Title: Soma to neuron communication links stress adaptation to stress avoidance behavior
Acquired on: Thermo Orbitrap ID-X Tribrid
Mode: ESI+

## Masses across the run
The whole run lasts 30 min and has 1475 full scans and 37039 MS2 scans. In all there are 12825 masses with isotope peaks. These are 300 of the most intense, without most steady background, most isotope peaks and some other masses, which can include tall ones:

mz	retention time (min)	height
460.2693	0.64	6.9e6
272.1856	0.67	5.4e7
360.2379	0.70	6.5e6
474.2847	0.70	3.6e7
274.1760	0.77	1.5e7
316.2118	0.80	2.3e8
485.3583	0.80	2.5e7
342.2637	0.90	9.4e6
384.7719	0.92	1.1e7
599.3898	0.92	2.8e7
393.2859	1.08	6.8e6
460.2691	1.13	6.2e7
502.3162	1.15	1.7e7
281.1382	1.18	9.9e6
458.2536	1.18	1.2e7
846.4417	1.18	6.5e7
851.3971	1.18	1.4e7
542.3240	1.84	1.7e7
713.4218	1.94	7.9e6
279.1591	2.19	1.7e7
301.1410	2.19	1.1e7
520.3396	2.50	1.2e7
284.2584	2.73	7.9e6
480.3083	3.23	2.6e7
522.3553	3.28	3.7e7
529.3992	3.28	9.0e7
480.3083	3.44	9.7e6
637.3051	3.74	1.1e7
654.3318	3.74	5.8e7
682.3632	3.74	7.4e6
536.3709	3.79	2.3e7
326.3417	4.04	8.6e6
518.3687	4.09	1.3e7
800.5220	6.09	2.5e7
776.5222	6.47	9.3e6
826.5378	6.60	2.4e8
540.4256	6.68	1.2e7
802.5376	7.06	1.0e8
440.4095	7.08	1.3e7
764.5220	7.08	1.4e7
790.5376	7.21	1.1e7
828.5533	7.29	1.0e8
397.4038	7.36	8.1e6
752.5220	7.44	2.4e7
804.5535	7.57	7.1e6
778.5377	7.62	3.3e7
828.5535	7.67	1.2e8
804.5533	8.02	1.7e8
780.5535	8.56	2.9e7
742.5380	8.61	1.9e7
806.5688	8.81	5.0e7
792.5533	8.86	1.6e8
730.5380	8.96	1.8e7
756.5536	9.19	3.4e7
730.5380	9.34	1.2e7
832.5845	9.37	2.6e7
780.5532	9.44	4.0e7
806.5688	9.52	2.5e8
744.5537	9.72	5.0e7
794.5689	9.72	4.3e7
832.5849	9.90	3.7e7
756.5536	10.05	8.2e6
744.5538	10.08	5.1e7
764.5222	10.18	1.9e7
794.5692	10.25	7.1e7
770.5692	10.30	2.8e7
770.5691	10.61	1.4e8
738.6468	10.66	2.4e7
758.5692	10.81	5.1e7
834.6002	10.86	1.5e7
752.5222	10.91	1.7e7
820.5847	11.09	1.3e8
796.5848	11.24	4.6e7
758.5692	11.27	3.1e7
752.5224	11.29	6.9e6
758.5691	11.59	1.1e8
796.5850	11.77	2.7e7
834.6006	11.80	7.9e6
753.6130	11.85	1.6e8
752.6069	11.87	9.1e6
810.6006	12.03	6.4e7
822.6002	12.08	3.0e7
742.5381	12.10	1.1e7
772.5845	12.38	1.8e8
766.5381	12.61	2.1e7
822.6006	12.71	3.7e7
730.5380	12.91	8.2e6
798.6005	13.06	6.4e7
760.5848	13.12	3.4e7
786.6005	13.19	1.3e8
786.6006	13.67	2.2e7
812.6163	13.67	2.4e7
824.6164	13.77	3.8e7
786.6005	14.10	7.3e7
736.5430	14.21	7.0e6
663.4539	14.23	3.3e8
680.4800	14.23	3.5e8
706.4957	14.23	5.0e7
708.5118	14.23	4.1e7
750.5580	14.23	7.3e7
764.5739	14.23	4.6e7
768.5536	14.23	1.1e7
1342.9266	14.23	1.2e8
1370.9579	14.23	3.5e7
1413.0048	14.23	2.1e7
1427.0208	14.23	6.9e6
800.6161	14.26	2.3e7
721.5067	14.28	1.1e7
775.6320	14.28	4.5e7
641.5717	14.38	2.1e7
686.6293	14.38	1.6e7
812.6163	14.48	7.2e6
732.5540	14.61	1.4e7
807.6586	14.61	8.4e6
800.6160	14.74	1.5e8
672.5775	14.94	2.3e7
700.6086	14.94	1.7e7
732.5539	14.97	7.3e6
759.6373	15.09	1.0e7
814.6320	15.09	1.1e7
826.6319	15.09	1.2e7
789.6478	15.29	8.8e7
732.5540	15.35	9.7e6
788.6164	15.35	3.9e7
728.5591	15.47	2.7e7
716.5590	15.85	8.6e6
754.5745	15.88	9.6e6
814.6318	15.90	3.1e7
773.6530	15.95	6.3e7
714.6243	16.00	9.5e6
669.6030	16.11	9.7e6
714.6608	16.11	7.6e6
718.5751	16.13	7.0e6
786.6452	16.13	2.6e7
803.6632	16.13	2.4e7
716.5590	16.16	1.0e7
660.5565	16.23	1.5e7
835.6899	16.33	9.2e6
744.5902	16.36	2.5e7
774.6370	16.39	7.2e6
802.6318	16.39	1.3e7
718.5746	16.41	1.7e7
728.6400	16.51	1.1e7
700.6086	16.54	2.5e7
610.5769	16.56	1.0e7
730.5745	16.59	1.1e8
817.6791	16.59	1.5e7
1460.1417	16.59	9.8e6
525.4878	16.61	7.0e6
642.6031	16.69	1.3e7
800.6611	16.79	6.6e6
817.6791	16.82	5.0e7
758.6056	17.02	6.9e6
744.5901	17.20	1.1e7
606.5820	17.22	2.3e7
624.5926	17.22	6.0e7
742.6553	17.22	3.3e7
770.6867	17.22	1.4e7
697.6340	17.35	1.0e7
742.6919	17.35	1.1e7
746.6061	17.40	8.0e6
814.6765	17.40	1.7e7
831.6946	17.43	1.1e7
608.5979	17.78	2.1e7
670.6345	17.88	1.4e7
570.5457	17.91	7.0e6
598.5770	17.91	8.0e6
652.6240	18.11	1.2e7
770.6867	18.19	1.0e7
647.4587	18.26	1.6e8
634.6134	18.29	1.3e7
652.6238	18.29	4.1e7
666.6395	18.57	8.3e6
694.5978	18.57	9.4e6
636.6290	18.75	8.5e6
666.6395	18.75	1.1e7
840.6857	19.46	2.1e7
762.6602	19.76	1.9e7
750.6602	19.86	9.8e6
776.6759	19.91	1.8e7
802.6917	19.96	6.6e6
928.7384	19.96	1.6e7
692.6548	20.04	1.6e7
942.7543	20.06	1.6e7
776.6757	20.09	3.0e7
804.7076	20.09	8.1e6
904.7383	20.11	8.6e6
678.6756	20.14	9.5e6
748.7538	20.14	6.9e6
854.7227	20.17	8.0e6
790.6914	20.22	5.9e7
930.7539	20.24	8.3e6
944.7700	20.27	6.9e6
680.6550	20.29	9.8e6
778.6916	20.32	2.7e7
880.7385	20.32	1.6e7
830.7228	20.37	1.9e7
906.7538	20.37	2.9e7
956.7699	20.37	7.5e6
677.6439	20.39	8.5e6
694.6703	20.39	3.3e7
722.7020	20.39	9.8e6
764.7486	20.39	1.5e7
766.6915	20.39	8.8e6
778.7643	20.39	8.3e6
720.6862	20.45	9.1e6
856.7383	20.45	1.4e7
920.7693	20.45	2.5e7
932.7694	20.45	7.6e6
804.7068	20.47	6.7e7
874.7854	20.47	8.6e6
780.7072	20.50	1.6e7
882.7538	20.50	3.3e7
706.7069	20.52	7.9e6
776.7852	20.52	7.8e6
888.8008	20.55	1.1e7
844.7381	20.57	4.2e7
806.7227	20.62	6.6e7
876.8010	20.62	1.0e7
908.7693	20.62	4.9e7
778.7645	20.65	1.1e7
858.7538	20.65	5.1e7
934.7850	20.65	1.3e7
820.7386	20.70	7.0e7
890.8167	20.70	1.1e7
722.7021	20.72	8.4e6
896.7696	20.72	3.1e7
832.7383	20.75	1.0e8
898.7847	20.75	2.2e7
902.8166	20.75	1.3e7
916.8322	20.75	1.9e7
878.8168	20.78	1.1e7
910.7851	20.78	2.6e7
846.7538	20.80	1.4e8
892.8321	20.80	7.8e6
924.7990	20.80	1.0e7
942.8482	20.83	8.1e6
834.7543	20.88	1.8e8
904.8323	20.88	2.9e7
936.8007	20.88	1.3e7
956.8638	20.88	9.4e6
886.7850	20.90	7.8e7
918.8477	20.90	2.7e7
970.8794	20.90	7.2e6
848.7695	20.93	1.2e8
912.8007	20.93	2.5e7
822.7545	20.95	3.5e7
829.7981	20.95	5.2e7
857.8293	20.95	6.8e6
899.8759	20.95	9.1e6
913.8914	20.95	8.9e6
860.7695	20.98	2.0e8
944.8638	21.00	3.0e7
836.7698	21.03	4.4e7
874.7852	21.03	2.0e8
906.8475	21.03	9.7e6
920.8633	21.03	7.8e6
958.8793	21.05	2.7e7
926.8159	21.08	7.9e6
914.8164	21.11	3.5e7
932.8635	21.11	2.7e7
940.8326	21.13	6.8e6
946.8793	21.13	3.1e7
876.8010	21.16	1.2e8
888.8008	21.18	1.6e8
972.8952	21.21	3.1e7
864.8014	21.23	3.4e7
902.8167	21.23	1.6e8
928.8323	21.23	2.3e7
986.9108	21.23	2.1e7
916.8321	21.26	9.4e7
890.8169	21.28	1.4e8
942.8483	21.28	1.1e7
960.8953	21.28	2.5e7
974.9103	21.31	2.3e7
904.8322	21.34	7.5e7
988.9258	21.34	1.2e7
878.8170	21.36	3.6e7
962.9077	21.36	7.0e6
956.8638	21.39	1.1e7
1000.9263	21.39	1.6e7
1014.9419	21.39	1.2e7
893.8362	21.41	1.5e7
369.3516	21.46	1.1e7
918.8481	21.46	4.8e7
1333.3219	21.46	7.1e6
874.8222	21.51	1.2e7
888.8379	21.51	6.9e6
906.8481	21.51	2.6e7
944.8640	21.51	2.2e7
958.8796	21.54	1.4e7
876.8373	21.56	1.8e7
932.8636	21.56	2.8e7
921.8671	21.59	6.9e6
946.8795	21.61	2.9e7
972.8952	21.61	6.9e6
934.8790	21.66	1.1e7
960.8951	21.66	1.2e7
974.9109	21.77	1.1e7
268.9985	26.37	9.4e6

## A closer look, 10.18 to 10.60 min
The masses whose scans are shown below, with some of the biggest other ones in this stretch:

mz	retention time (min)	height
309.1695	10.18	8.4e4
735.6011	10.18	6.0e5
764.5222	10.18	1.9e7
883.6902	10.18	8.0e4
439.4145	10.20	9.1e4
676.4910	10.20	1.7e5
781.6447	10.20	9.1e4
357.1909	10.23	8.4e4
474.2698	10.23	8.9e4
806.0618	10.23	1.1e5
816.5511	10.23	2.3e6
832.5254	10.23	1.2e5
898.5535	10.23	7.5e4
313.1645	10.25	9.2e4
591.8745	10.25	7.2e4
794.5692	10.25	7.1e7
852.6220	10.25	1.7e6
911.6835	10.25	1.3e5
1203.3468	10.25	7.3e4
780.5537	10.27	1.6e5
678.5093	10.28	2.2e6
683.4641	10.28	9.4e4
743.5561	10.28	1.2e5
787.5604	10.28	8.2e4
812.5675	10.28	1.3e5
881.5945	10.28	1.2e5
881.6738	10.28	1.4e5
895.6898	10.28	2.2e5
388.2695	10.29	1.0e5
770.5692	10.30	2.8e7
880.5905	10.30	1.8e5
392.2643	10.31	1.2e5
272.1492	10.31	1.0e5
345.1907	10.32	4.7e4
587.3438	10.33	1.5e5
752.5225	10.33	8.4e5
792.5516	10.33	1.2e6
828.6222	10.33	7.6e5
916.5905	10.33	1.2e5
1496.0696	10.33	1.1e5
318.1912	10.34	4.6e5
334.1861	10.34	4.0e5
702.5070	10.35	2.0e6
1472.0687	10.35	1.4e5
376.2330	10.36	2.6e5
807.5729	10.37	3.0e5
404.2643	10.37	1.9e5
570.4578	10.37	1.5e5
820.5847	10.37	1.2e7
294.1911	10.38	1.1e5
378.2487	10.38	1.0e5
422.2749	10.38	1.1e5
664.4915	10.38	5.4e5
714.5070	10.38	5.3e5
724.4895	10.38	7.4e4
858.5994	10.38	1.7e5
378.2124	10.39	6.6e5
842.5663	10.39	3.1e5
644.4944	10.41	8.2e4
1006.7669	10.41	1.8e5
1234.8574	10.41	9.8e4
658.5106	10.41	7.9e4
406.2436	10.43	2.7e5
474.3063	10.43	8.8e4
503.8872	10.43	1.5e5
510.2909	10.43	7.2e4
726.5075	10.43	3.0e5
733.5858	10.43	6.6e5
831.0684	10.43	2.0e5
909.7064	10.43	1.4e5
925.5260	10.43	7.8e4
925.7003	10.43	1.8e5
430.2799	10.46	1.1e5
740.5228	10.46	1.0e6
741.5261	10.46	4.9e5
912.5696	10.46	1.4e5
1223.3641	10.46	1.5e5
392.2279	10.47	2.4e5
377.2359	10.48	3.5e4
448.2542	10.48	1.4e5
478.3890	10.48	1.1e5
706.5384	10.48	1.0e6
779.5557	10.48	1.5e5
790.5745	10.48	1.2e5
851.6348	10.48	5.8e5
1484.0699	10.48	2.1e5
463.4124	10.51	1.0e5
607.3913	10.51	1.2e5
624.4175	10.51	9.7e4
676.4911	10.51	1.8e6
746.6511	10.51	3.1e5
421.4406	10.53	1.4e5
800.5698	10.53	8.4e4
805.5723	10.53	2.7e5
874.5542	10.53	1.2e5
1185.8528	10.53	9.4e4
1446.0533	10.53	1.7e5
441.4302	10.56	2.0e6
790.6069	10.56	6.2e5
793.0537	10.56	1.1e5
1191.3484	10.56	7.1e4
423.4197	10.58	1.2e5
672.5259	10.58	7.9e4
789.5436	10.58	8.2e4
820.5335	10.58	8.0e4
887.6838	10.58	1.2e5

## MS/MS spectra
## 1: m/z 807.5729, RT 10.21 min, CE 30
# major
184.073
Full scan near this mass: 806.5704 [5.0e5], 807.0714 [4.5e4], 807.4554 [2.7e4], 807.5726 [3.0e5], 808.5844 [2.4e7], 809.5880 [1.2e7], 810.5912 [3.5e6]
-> Likely the lipid PC 38:6 (C46H80NO8P, [M+H]+). The selected precursor is its M+1 isotope peak.

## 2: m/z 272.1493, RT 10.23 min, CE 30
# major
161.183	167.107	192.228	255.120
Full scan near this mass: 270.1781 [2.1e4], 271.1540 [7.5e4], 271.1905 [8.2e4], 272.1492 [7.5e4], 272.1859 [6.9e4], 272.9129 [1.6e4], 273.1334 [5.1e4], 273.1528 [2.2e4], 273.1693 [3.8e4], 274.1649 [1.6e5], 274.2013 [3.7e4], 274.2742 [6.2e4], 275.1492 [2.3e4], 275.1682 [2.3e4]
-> Best ion formula, uncertain: C13H22NO5+. This scan alone may not settle the call. The spectrum may be mixed.

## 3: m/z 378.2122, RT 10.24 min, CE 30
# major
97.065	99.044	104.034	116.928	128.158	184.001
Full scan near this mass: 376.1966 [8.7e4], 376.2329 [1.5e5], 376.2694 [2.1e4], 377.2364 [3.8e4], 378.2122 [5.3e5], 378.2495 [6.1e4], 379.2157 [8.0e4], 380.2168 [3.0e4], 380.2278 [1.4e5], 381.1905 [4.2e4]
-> The ion is C17H32NO8+. This scan alone may not settle the call.
Annotated peaks: 184.001 C7H4O6+• | 99.044 C5H7O2+ | 97.065 C6H9O+

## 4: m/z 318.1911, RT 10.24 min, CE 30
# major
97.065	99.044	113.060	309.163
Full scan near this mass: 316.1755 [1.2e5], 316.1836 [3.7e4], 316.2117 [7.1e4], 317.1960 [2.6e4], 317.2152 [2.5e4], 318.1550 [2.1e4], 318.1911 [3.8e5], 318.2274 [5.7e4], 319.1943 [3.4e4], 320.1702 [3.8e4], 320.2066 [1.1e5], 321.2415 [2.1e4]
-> Best ion formula, uncertain: C15H28NO6+.
Annotated peaks: 113.060 C6H9O2+ | 99.044 C5H7O2+ | 97.065 C6H9O+

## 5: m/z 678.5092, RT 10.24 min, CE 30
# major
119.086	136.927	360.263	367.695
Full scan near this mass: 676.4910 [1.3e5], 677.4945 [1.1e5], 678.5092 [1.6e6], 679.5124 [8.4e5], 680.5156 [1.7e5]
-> The ion is C43H68NO5+. This scan alone may not settle the call. Much of the strong signal is not assigned to this ion.

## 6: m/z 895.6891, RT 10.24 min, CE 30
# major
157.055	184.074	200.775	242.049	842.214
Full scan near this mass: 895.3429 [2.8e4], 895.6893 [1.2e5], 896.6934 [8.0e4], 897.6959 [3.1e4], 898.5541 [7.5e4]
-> Likely formula C51H92NO8P ([M+NH4]+, ion C51H96N2O8P+). This scan alone may not settle the call.
Annotated peaks: 184.074 C5H15NO4P+

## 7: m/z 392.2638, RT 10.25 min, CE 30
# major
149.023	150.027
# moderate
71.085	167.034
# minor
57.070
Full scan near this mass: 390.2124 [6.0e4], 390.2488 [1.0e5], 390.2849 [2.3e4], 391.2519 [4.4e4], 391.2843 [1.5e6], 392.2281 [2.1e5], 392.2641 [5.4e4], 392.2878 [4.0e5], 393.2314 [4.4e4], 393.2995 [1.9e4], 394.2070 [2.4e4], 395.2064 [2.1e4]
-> Best ion formula, uncertain: C19H38NO7+. This spectrum alone may not be enough to confirm it. The spectrum may be mixed.
Annotated peaks: 167.034 C8H7O4+ | 149.023 C8H5O3+ | 71.085 C5H11+ | 57.070 C4H9+

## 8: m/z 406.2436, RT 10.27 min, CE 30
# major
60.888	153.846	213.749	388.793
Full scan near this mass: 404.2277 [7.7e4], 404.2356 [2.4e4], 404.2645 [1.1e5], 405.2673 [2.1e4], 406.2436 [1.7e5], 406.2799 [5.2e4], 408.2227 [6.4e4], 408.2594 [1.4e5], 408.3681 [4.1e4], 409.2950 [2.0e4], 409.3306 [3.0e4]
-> Best ion formula, uncertain: C19H36NO8+. This scan alone may not settle the call. Much of the strong signal is not assigned to this ion.

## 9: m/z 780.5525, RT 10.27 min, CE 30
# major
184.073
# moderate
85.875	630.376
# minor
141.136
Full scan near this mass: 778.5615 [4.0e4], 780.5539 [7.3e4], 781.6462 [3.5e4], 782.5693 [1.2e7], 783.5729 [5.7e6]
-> Likely formula C44H78NO8P ([M+H]+, ion C44H79NO8P+).
Annotated peaks: 184.073 C5H15NO4P+

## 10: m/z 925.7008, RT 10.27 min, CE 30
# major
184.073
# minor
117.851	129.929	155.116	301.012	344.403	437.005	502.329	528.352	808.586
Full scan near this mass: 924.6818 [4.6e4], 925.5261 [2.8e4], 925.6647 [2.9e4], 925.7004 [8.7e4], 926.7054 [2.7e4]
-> Tentatively the lipid PC 44:5;O (C52H94NO9P, [M+NH4]+).
Annotated peaks: 502.329 C26H49NO6P+ | 184.073 C5H15NO4P+

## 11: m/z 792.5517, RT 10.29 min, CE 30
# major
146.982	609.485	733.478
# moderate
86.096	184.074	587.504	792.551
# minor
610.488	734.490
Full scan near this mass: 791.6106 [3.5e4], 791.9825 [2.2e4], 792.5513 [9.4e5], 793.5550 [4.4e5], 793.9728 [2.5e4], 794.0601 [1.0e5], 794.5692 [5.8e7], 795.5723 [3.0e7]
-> Best ion formula, uncertain: C43H80NNaO8P+.
Annotated peaks: 792.551 precursor | 733.478 C40H71NaO8P+ (loss of C3H9N) | 146.982 C2H5NaO4P+ | 86.096 C5H12N+

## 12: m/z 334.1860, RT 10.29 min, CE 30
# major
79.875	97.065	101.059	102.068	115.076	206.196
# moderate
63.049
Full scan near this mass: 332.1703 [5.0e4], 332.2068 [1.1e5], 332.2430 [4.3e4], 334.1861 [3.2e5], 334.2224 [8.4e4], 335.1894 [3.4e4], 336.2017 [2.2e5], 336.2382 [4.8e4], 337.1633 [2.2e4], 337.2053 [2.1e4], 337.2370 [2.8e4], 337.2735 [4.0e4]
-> Best ion formula, uncertain: C15H28NO7+. This scan alone may not settle the call.
Annotated peaks: 115.076 C6H11O2+ | 101.059 C5H9O2+ | 97.065 C6H9O+

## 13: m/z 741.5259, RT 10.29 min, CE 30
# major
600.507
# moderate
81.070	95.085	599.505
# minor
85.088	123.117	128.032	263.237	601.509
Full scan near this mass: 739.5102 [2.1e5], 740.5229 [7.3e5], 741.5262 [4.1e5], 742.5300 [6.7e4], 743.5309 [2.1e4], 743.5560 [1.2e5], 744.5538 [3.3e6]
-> The ion is C41H75NO8P+. The selected precursor is its M+1 isotope peak.

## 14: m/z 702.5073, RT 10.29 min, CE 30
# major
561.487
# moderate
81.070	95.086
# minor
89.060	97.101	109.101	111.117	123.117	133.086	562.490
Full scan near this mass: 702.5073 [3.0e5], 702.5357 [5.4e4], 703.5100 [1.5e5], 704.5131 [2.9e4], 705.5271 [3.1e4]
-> Level 3: PE 33:2 | C38H72NO8P | [M+H]+. Only the total of carbons and double bonds is known.
Annotated peaks: 561.487 C36H65O4+ | 123.117 C9H15+ | 111.117 C8H15+ | 109.101 C8H13+ | 95.086 C7H11+ | 81.070 C6H9+

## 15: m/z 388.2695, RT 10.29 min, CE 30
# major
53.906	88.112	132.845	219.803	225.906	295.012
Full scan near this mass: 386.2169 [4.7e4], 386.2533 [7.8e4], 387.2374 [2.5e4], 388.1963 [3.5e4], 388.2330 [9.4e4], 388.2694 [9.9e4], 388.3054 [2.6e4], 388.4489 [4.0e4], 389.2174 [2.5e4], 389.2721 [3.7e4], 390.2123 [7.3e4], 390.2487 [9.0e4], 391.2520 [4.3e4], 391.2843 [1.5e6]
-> Best ion formula, uncertain: C20H38NO6+. This ion alone may not settle the call. Much of the strong signal is not assigned to this ion. The spectrum may be mixed.

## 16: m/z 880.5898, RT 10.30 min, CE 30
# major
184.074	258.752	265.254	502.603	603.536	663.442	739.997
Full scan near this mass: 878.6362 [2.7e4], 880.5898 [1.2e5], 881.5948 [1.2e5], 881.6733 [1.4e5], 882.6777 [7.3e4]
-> Best ion formula, uncertain: C45H87NO13P+.
Annotated peaks: 663.442 C31H68O12P+ | 603.536 C42H69NO+• | 184.074 C5H15NO4P+

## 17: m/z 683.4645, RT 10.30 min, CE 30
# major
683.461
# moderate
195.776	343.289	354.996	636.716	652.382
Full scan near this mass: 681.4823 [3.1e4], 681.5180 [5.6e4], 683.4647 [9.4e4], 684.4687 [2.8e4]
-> The ion is C43H64NaO5+. This ion alone may not settle the call. Much of the strong signal is not assigned to this ion.

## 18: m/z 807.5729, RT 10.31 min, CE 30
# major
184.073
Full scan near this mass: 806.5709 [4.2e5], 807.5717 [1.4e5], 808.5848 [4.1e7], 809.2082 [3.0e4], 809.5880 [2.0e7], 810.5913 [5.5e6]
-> Likely the lipid PC 38:6 (C46H80NO8P, [M+H]+). The selected precursor is its M+1 isotope peak.

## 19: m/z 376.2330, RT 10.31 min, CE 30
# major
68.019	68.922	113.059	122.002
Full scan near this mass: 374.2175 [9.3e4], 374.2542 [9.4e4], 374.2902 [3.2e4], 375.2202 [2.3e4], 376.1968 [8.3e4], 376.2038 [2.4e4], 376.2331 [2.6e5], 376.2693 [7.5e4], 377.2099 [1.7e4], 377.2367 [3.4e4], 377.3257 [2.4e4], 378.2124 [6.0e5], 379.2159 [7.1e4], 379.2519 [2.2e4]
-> Best ion formula, uncertain: C18H34NO7+. This scan alone may not settle the call. Much of the strong signal is not assigned to this ion.

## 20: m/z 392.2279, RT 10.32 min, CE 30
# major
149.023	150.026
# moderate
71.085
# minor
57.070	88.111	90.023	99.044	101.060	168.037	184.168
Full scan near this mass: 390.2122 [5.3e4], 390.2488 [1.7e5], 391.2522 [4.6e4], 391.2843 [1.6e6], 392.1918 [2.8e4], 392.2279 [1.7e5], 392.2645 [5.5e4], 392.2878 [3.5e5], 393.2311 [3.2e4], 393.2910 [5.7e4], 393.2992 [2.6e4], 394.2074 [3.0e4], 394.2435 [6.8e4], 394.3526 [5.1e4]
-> Likely formula C18H30O8 ([M+NH4]+, ion C18H34NO8+). This spectrum alone may not be enough to confirm it. The spectrum may be mixed.
Candidates for C18H30O8 [M+NH4]+, with the chance of each: CC(C)(COC(=O)CCCCCCCC(=O)O)COC(=O)CCC(=O)O (in silico): 12% | other: 88%
Annotated peaks: 184.168 C11H22NO+ | 149.023 C8H5O3+ | 101.060 C5H9O2+ | 99.044 C5H7O2+ | 71.085 C5H11+ | 57.070 C4H9+

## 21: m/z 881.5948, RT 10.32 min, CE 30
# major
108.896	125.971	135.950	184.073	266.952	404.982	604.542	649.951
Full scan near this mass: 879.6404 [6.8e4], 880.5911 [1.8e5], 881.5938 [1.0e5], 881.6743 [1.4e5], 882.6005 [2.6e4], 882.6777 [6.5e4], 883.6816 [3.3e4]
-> Best ion formula, uncertain: C45H87NO13P+. The selected precursor is its M+1 isotope peak. The spectrum may be mixed.

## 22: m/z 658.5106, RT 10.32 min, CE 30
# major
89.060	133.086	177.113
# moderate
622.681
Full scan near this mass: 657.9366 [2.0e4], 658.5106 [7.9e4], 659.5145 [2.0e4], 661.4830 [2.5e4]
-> Likely formula C33H68O11 ([M+NH4]+, ion C33H72NO11+).
Candidates for C33H68O11 [M+NH4]+, with the chance of each: C13-Alcohol-10-ethoxylate, CCCCCCCCCCCCCOCCOCCOCCOCCOCCOCCOCCOCCOCCOCCO: 18% | other: 82%
Annotated peaks: 177.113 C8H17O4+ | 133.086 C6H13O3+ | 89.060 C4H9O2+

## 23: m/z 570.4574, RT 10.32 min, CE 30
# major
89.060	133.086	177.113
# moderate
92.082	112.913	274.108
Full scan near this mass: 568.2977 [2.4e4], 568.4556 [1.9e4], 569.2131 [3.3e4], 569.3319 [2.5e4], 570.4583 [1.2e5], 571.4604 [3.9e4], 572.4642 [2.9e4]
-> Likely formula C29H60O9 ([M+NH4]+, ion C29H64NO9+).
Annotated peaks: 177.113 C8H17O4+ | 133.086 C6H13O3+ | 89.060 C4H9O2+

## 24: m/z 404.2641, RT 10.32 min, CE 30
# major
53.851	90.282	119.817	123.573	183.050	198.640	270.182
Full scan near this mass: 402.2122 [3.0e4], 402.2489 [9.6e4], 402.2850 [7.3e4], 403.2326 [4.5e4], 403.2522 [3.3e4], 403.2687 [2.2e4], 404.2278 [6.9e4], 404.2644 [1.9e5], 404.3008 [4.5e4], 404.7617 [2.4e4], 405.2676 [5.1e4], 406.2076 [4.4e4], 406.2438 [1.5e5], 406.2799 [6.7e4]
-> Best ion formula, uncertain: C20H38NO7+. This ion alone may not settle the call. Much of the strong signal is not assigned to this ion.

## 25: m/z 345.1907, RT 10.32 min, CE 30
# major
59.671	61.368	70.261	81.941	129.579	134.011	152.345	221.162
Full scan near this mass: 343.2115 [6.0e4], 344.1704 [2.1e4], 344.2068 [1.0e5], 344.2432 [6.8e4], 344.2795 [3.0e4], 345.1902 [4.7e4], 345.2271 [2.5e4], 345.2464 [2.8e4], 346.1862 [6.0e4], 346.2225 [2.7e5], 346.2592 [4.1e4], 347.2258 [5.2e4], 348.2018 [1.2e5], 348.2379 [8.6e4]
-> Best ion formula, uncertain: C17H29O7+. This ion alone may not settle the call. Much of the strong signal is not assigned to this ion. The spectrum may be mixed.

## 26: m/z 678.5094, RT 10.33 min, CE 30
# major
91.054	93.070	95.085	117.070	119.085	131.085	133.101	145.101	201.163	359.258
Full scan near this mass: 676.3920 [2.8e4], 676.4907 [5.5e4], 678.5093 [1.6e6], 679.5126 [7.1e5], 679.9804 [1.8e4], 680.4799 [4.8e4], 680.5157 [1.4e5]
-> Level 3: DG 20:5_20:5 | C43H64O5 | [M+NH4]+.
Annotated peaks: 359.258 C23H35O3+ | 201.163 C15H21+ | 145.101 C11H13+ | 133.101 C10H13+ | 131.085 C10H11+ | 119.085 C9H11+ | 117.070 C9H9+ | 95.085 C7H11+ | 93.070 C7H9+ | 91.054 C7H7+

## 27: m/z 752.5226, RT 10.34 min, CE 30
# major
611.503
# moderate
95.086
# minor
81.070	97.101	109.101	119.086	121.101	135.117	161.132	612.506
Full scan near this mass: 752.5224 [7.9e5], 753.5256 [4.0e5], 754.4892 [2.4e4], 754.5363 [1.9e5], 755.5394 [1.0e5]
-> [M+H]+ of PE 37:5, C42H74NO8P (rule-based lipid annotation).
Annotated peaks: 611.503 C40H67O4+ | 161.132 C12H17+ | 135.117 C10H15+ | 121.101 C9H13+ | 119.086 C9H11+ | 109.101 C8H13+ | 97.101 C7H13+ | 95.086 C7H11+ | 81.070 C6H9+

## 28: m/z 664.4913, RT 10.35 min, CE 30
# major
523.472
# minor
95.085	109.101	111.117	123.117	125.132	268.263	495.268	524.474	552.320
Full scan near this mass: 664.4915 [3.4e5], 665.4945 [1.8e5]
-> Level 3: PE 30:0 | C35H70NO8P | [M+H]+.
Annotated peaks: 523.472 C33H63O4+ | 268.263 C17H34NO+ | 125.132 C9H17+ | 123.117 C9H15+ | 111.117 C8H15+ | 109.101 C8H13+ | 95.085 C7H11+

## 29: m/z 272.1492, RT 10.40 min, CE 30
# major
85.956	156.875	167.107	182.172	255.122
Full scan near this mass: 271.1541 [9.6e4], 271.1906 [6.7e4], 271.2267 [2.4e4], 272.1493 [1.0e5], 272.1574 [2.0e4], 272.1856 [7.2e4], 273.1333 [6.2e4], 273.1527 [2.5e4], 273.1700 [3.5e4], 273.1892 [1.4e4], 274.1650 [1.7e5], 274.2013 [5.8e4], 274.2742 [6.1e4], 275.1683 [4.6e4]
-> The ion is C13H22NO5+.
Annotated peaks: 255.122 C13H19O5+ (loss of NH3) | 167.107 C10H15O2+

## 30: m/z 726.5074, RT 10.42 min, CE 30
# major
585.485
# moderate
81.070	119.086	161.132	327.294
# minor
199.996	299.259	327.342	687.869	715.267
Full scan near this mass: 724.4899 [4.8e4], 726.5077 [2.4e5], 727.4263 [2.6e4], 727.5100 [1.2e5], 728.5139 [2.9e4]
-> PE 35:4, C40H72NO8P, [M+H]+; phosphatidylethanolamine by its class-specific fragments.
Annotated peaks: 585.485 C38H65O4+ | 199.996 C3H7NO7P+ | 161.132 C12H17+ | 119.086 C9H11+ | 81.070 C6H9+

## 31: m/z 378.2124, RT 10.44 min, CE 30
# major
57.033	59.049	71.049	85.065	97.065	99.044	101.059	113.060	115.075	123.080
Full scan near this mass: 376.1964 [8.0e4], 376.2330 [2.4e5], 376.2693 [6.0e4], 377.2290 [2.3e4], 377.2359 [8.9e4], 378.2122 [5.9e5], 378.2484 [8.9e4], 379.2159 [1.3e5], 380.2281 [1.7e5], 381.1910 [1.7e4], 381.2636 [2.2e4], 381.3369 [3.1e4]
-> The ion is C17H32NO8+.
Annotated peaks: 123.080 C8H11O+ | 115.075 C6H11O2+ | 113.060 C6H9O2+ | 101.059 C5H9O2+ | 99.044 C5H7O2+ | 97.065 C6H9O+ | 85.065 C5H9O+ | 71.049 C4H7O+ | 59.049 C3H7O+ | 57.033 C3H5O+

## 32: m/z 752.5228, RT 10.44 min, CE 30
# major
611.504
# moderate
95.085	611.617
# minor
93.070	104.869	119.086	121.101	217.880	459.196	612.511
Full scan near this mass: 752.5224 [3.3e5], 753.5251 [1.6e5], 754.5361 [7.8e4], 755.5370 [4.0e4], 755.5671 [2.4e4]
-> Lipid: PE 37:5 (C42H74NO8P, [M+H]+).
Annotated peaks: 612.511 C36H71NO4P+ | 611.504 C40H67O4+ | 121.101 C9H13+ | 119.086 C9H11+ | 95.085 C7H11+ | 93.070 C7H9+

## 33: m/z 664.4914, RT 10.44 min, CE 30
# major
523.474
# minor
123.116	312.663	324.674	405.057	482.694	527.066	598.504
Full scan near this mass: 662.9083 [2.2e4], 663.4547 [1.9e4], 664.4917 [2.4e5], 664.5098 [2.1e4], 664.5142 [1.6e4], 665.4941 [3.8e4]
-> Level 3: PE 30:0 | C35H70NO8P | [M+H]+. Sum composition; the individual chains are not resolved.
Annotated peaks: 123.116 C9H15+

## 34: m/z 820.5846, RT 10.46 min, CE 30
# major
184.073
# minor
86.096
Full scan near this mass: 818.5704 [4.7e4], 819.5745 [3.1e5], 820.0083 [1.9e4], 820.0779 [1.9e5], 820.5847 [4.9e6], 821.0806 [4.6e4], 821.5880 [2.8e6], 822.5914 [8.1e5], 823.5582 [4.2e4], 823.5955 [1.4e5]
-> Likely formula C47H82NO8P ([M+H]+, ion C47H83NO8P+). Likely class: Glycerophospholipids.
Annotated peaks: 184.073 C5H15NO4P+

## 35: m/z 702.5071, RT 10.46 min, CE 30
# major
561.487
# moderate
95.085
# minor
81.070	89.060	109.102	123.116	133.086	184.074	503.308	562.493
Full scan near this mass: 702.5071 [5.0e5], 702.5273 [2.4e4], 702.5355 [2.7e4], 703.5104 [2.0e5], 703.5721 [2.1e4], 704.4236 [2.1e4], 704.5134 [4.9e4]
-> The ion is C38H73NO8P+. Likely class: Glycerophospholipids.
Annotated peaks: 561.487 C36H65O4+ | 184.074 C5H15NO4P+ | 123.116 C9H15+ | 109.102 C8H13+ | 95.085 C7H11+ | 81.070 C6H9+

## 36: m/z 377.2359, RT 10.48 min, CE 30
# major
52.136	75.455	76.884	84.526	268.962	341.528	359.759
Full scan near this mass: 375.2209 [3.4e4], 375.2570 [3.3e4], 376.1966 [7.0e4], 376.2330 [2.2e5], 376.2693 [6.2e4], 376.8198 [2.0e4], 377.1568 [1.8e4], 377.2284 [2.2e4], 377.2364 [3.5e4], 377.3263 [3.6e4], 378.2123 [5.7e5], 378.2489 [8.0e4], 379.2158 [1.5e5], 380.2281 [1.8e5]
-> Best ion formula, uncertain: C18H34NO7+. The selected precursor is its M+1 isotope peak. The spectrum may be mixed.

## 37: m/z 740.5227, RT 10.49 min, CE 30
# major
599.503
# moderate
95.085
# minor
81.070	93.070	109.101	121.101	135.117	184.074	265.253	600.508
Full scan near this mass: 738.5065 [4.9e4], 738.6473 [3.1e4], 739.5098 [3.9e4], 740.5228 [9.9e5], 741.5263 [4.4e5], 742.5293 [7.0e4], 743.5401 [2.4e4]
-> The ion is C41H75NO8P+.
Annotated peaks: 599.503 C39H67O4+ | 265.253 C18H33O+ | 184.074 C5H15NO4P+ | 135.117 C10H15+ | 121.101 C9H13+ | 109.101 C8H13+ | 95.085 C7H11+ | 93.070 C7H9+ | 81.070 C6H9+

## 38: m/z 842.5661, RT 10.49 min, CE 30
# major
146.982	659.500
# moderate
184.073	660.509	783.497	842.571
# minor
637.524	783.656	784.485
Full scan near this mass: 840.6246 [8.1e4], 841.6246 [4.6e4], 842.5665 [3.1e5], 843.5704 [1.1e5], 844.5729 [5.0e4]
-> Likely formula C47H82NO8P ([M+Na]+, ion C47H82NNaO8P+). Likely class: Glycerophospholipids.
Annotated peaks: 842.571 precursor | 784.485 C43H72NNaO8P+ (loss of C4H10) | 146.982 C2H5NaO4P+

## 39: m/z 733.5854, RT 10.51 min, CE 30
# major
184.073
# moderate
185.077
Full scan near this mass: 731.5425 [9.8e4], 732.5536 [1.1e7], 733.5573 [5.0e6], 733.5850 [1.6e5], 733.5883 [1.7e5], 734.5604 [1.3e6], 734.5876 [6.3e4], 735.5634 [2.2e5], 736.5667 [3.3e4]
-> Tentatively the lipid SM 35:1;O3 (C40H81N2O7P, [M+H]+). The spectrum may be mixed.
Annotated peaks: 184.073 C5H15NO4P+

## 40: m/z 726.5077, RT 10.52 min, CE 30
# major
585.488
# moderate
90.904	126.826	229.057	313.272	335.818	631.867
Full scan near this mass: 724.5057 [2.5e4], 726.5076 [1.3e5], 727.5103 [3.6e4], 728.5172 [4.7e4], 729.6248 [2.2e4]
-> PE 35:4, C40H72NO8P, [M+H]+; phosphatidylethanolamine by its class-specific fragments.
Annotated peaks: 585.488 C38H65O4+

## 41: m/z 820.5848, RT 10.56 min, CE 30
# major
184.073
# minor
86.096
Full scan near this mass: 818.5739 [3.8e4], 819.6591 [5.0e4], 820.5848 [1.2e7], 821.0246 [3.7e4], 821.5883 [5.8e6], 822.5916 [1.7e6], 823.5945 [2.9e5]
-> Likely formula C47H82NO8P ([M+H]+, ion C47H83NO8P+). Likely class: Glycerophospholipids.
Annotated peaks: 184.073 C5H15NO4P+

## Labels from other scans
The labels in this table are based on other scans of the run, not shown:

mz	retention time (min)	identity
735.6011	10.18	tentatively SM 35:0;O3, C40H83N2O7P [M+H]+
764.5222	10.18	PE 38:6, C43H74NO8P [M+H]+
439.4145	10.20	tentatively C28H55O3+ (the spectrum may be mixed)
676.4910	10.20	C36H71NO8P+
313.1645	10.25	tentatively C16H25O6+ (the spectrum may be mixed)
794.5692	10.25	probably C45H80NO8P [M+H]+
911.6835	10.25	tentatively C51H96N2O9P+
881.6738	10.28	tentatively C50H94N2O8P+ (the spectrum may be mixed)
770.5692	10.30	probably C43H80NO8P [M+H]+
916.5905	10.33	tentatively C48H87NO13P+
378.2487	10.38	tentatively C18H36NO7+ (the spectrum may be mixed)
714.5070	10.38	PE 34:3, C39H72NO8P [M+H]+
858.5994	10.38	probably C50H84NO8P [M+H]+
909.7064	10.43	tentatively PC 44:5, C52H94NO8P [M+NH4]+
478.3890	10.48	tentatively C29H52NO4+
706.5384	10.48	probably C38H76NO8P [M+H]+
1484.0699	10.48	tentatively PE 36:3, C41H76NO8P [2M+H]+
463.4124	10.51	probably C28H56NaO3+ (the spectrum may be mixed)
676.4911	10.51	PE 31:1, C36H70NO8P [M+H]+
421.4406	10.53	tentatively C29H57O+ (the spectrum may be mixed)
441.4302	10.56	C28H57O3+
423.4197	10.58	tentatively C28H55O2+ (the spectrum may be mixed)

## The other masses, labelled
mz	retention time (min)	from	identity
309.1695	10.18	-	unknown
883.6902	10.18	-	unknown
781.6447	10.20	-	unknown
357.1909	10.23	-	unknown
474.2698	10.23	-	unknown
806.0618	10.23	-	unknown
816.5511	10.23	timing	probably [M+Na]+ of the molecule that gives 794.5692 (C45H80NO8P)
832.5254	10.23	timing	probably [M+K]+ of the molecule that gives 794.5692 (C45H80NO8P)
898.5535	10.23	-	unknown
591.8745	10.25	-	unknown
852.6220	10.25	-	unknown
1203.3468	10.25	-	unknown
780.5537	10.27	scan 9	probably C44H78NO8P [M+H]+
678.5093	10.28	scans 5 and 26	DG 20:5_20:5, C43H64O5 [M+NH4]+
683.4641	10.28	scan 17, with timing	probably [M+Na]+ of the molecule that gives 678.5093 (DG 20:5_20:5)
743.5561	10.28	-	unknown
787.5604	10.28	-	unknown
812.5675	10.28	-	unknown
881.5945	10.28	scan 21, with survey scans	probably an isotope peak of 880.5905
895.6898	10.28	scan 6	probably C51H92NO8P [M+NH4]+
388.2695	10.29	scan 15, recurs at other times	tentatively C20H38NO6+ (the spectrum may be mixed) (perhaps background, or a peak's tail)
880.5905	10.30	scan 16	tentatively C45H87NO13P+
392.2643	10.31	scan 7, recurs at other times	tentatively C19H38NO7+ (the spectrum may be mixed) (perhaps background, or a peak's tail)
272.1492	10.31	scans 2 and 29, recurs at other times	tentatively C13H22NO5+ (the spectrum may be mixed) (perhaps background, or a peak's tail)
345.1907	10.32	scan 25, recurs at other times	tentatively C17H29O7+ (the spectrum may be mixed) (perhaps background, or a peak's tail)
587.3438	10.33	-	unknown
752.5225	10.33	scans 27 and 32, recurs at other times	PE 37:5, C42H74NO8P [M+H]+ (perhaps background, or a peak's tail)
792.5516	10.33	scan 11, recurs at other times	tentatively C43H80NNaO8P+ (perhaps background, or a peak's tail)
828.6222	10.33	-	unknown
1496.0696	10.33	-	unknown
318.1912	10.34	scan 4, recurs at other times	tentatively C15H28NO6+ (perhaps background, or a peak's tail)
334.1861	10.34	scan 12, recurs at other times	tentatively C15H28NO7+ (perhaps background, or a peak's tail)
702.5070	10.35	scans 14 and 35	PE 33:2, C38H72NO8P [M+H]+
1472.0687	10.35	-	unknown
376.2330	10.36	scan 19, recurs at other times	tentatively C18H34NO7+ (the spectrum may be mixed) (perhaps background, or a peak's tail)
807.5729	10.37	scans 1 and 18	perhaps an isotope peak of C46H81NO8P+
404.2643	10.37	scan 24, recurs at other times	tentatively C20H38NO7+ (the spectrum may be mixed) (perhaps background, or a peak's tail)
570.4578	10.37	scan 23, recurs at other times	probably C29H60O9 [M+NH4]+ (perhaps background, or a peak's tail)
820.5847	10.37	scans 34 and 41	probably C47H82NO8P [M+H]+
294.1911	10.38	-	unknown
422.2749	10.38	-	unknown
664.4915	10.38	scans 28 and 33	PE 30:0, C35H70NO8P [M+H]+
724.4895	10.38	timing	probably [M+Na]+ of the molecule that gives 702.5070 (PE 33:2)
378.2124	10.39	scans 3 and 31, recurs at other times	probably C17H32NO8+ (perhaps background, or a peak's tail)
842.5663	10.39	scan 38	probably C47H82NO8P [M+Na]+
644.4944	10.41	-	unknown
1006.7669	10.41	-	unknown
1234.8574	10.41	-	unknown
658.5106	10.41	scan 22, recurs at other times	probably C33H68O11 [M+NH4]+ (perhaps background, or a peak's tail)
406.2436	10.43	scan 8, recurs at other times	tentatively C19H36NO8+ (the spectrum may be mixed) (perhaps background, or a peak's tail)
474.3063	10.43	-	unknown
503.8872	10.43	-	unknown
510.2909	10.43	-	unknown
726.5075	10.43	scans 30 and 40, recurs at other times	PE 35:4, C40H72NO8P [M+H]+ (perhaps background, or a peak's tail)
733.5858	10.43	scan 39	tentatively SM 35:1;O3, C40H81N2O7P [M+H]+ (the spectrum may be mixed)
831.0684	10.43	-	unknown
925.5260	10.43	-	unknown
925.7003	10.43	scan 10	tentatively PC 44:5;O, C52H94NO9P [M+NH4]+
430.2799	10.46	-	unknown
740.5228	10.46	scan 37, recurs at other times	C41H75NO8P+ (perhaps background, or a peak's tail)
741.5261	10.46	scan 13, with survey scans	probably an isotope peak of 740.5228
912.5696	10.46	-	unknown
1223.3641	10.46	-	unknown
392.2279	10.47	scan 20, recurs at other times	probably C18H30O8 [M+NH4]+ (the spectrum may be mixed) (perhaps background, or a peak's tail)
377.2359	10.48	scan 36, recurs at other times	perhaps an isotope peak of C18H34NO7+ (perhaps background, or a peak's tail)
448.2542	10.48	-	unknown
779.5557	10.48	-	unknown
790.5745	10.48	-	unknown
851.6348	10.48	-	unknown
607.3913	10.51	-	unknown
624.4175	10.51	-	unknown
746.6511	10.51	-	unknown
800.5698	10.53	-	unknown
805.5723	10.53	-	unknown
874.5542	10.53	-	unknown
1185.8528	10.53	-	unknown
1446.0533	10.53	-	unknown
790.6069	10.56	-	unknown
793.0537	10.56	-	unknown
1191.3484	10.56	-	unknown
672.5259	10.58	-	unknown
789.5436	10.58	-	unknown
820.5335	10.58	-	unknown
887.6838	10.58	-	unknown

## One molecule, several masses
- At 10.25 min, 3 masses probably come from one molecule, C45H80NO8P: 794.5692 [M+H]+, 816.5511 [M+Na]+ and 832.5254 [M+K]+.
- At 10.28 min, 2 masses probably come from one molecule, DG 20:5_20:5 (C43H64O5): 678.5093 [M+NH4]+ and 683.4641 [M+Na]+.
- At 10.35 min, 2 masses probably come from one molecule, PE 33:2 (C38H72NO8P): 702.5070 [M+H]+ and 724.4895 [M+Na]+.